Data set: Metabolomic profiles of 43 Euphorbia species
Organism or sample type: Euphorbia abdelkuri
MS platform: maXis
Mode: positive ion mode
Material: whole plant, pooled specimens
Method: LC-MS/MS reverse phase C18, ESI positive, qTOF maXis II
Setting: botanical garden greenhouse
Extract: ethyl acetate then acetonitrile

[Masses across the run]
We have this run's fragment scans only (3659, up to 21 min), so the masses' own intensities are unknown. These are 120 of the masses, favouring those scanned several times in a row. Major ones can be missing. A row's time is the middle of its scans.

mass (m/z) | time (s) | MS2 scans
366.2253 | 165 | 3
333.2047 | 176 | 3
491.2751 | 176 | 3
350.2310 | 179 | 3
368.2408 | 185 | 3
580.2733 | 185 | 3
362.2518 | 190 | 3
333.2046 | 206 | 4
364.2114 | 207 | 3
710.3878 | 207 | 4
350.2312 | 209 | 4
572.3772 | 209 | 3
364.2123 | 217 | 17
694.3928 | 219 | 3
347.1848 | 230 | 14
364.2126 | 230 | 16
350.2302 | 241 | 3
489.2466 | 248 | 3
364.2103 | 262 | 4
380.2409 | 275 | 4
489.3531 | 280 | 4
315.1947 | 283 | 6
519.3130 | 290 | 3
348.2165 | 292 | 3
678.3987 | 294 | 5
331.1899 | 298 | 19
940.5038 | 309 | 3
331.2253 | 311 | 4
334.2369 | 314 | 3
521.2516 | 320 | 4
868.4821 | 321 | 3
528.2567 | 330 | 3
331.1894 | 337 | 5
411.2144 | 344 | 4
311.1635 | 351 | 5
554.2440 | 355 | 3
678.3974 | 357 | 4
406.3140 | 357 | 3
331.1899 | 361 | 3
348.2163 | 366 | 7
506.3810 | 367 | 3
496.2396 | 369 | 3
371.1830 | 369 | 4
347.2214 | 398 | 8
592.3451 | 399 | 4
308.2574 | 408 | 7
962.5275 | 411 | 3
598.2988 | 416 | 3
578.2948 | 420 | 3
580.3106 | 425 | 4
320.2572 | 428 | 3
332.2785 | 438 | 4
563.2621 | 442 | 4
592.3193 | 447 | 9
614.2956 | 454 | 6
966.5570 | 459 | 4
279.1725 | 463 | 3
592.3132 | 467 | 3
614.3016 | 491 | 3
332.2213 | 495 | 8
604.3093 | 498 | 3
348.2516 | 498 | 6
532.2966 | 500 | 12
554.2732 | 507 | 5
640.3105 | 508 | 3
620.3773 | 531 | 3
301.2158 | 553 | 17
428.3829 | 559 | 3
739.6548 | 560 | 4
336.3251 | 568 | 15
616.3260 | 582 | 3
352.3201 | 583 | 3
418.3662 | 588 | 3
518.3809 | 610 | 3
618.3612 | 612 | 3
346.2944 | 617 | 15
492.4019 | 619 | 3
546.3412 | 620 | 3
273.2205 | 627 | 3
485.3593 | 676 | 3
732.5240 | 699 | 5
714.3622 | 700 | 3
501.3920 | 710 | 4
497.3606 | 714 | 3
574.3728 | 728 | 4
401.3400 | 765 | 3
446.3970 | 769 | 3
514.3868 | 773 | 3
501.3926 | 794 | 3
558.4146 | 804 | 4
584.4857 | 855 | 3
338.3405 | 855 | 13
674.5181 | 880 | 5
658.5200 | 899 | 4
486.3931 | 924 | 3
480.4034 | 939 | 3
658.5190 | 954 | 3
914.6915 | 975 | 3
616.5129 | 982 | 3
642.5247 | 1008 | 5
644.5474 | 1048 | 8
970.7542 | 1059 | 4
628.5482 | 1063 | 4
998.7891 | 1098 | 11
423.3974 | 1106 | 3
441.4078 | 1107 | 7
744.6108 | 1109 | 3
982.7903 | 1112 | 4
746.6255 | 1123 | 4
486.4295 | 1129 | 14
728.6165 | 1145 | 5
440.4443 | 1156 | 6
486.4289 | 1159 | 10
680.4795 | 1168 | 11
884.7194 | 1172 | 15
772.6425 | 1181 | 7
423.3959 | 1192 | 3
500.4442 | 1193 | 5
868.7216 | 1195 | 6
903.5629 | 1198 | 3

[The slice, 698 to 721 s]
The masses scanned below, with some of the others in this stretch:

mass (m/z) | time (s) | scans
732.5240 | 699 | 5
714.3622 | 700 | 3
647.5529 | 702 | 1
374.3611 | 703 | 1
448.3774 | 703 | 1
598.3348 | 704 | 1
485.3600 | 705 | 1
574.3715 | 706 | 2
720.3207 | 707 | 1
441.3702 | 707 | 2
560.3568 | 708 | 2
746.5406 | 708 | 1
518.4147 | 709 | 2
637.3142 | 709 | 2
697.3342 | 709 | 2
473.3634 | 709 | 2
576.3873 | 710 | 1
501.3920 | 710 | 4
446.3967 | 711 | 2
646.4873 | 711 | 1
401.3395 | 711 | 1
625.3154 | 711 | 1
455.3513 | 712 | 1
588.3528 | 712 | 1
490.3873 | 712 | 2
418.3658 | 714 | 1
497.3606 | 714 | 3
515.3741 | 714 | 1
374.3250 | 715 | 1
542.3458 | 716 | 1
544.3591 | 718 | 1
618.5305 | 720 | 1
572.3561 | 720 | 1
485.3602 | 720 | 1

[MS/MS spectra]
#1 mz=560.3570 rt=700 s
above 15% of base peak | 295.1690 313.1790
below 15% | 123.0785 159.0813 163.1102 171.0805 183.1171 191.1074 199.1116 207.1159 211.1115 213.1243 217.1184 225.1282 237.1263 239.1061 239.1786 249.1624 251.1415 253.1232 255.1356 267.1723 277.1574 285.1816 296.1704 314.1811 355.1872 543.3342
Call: Best ion formula, uncertain: C32H50NO7+.

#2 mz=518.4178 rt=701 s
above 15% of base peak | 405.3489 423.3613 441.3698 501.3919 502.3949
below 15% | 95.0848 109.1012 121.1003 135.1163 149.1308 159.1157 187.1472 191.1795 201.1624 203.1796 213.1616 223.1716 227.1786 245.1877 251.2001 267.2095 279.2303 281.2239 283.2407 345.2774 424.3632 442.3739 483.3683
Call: Precursor loses NH3 to 501.3919. Best ion formula, uncertain: C32H56NO4+. The call may need more than this one scan.

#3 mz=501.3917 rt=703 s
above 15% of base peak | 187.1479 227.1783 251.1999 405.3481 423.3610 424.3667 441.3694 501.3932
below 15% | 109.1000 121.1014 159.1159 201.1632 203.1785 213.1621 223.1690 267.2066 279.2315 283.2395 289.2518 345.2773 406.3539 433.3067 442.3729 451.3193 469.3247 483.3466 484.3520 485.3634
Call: Precursor loses C2H4O2 to 441.3694. Best ion formula, uncertain: C32H53O4+.

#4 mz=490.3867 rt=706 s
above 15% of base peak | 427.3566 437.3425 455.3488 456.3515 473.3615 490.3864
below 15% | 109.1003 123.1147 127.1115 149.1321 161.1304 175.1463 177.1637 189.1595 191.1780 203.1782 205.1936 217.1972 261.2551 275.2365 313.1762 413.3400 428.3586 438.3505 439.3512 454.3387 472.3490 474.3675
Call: Likely formula C30H48O4 ([M+NH4]+, ion C30H52NO4+).

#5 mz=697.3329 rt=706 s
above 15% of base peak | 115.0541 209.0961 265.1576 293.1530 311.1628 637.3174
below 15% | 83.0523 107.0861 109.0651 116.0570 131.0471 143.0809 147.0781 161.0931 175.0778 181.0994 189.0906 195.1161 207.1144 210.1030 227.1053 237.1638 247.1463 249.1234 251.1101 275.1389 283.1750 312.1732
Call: Best ion formula, uncertain: C42H49O9+.

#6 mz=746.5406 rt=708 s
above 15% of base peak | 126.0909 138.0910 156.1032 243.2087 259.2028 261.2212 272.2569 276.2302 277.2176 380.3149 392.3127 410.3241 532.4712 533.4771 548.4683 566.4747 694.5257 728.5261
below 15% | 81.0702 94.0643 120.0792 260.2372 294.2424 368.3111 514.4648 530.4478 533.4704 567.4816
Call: Tentatively the lipid HexCer 34:2;O5 (C40H75NO11, [M+H]+).

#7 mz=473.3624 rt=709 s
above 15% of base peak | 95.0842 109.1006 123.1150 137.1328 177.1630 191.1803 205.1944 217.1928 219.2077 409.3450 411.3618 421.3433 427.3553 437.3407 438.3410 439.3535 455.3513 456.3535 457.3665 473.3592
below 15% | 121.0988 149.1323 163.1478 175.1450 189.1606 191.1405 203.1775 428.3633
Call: Precursor loses H2O to 455.3513, 2 H2O to 437.3407, CH2O2 to 427.3553, CH2O2 + H2O to 409.3450. Best ion formula, uncertain: C30H49O4+. Another ion of the same compound would help confirm this.

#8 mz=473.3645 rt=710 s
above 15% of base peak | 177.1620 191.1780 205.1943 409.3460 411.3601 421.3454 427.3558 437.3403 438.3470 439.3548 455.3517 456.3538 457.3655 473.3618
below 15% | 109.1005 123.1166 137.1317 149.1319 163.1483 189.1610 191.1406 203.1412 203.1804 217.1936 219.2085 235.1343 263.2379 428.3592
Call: Precursor loses H2O to 455.3517. By mass alone: 137.1317 C10H17+, 123.1166 C9H15+, 109.1005 C8H13+. No formula scored well. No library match.

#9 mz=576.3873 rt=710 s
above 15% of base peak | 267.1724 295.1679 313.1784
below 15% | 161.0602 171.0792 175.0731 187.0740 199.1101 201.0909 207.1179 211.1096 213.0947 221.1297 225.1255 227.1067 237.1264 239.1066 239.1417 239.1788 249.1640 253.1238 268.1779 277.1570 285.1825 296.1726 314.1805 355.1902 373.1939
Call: Likely formula C33H50O7 ([M+NH4]+, ion C33H54NO7+). Class: Prenol lipids.

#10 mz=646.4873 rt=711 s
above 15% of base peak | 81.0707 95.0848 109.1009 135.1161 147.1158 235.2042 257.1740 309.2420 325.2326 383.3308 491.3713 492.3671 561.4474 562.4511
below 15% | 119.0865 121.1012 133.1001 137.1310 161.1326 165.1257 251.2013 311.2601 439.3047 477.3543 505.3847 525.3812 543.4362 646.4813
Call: By mass alone: 147.1158 C11H15+, 135.1161 C10H15+, 133.1001 C10H13+, 109.1009 C8H13+, 95.0848 C7H11+. No formula scored well. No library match.

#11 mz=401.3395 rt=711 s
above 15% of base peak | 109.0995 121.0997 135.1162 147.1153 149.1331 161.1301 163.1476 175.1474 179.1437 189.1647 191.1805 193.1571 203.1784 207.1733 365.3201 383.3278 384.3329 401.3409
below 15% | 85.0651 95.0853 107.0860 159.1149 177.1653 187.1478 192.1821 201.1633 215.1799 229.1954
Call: Precursor loses H2O to 383.3278. Likely formula C27H44O2 ([M+H]+, ion C27H45O2+).
Candidates for C27H44O2 [M+H]+, with the chance of each:
  0.10 CC1(C)C(O)CCC2(C)C1CCC1(C)C2CCC2C1(C)CCC1(C)CCC3OC321
  0.09 CC12CCC(=O)C1C1CCC3C4(C)CCC(O)C(C)(C)C4CCC3(C)C1(C)CC2
  0.81 something else

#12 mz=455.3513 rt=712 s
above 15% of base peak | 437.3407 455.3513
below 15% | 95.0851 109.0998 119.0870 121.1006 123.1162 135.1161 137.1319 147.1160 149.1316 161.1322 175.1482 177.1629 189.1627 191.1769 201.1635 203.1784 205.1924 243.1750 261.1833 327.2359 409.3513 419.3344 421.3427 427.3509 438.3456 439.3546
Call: Precursor loses H2O to 437.3407. Likely formula C30H46O3 ([M+H]+, ion C30H47O3+).

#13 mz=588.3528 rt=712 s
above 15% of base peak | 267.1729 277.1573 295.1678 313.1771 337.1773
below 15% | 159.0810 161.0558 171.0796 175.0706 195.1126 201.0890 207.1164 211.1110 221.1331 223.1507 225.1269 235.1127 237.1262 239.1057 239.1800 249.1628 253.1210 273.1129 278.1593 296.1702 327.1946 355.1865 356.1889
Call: Likely formula C33H46O8 ([M+NH4]+, ion C33H50NO8+).

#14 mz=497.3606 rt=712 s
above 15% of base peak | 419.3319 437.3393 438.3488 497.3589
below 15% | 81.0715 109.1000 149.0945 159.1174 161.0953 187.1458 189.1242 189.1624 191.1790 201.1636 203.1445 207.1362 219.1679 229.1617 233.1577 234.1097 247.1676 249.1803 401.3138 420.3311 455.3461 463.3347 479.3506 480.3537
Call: Precursor loses H2O to 479.3506, C2H4O2 to 437.3393. Best ion formula, uncertain: C32H49O4+.

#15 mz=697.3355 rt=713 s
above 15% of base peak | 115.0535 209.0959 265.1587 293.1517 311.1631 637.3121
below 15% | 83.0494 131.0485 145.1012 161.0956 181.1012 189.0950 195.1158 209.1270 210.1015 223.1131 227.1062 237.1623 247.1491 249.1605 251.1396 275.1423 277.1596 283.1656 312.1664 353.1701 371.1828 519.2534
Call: Precursor loses C2H4O2 to 637.3121. Best ion formula, uncertain: C42H49O9+.

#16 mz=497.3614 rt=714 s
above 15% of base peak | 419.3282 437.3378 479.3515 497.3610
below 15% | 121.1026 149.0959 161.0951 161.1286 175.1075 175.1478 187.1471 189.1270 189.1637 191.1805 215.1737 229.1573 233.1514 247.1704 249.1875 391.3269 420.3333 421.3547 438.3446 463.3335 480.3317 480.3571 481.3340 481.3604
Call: Precursor loses H2O to 479.3515. Best ion formula, uncertain: C32H49O4+.

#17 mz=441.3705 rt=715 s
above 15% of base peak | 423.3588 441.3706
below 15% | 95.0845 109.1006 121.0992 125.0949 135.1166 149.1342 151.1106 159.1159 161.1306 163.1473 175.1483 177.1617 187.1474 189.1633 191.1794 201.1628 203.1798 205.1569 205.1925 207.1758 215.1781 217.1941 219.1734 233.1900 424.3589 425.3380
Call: Precursor loses H2O to 423.3588. Likely formula C30H48O2 ([M+H]+, ion C30H49O2+). Class: Prenol lipids.

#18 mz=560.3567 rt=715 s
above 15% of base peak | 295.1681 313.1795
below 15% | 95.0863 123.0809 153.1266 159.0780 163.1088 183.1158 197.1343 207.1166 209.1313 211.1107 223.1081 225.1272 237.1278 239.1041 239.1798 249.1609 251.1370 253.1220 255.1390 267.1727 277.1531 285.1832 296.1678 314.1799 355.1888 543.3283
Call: Best ion formula, uncertain: C32H50NO7+. The call may need more than this one scan.

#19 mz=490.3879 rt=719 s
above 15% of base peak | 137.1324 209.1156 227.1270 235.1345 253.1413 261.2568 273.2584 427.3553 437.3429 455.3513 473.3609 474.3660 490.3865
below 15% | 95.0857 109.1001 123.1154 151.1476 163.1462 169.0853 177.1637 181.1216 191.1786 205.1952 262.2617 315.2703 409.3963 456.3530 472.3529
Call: Precursor loses NH3 to 473.3609, H2O + NH3 to 455.3513. Best ion formula, uncertain: C30H52NO4+.

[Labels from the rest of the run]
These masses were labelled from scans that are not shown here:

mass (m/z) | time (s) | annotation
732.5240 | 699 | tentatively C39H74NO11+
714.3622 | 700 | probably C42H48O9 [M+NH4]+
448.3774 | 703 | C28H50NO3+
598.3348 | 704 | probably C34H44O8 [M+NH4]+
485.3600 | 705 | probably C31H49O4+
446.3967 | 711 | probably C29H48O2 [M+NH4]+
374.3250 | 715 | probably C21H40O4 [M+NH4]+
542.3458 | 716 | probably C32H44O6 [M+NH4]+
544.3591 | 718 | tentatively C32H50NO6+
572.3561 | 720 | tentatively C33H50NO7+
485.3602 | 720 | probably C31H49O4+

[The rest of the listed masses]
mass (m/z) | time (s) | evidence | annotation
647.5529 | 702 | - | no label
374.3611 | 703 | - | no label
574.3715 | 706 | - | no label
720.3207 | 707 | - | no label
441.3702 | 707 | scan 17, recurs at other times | probably C30H48O2 [M+H]+ (perhaps background, or a peak's tail)
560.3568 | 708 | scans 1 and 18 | tentatively C32H50NO7+
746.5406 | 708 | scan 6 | tentatively HexCer 34:2;O5, C40H75NO11 [M+H]+
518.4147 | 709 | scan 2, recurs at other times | tentatively C32H56NO4+ (perhaps background, or a peak's tail)
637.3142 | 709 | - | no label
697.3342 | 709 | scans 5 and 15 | tentatively C42H49O9+
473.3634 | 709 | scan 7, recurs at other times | tentatively C30H49O4+ (perhaps background, or a peak's tail)
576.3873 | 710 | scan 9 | probably C33H50O7 [M+NH4]+
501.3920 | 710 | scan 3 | tentatively C32H53O4+
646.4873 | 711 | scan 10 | no label
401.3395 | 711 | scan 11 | probably C27H44O2 [M+H]+
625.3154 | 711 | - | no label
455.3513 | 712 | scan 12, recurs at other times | probably C30H46O3 [M+H]+ (perhaps background, or a peak's tail)
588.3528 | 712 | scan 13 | probably C33H46O8 [M+NH4]+
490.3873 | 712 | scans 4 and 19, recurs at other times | probably C30H48O4 [M+NH4]+ (perhaps background, or a peak's tail)
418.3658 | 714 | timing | probably [M+NH4]+ of the molecule that gives 401.3395 (C27H44O2)
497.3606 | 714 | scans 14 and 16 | tentatively C32H49O4+
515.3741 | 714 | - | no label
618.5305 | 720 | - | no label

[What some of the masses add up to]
- At 711 s, 2 masses probably come from one molecule, C27H44O2: 401.3395 [M+H]+ and 418.3658 [M+NH4]+.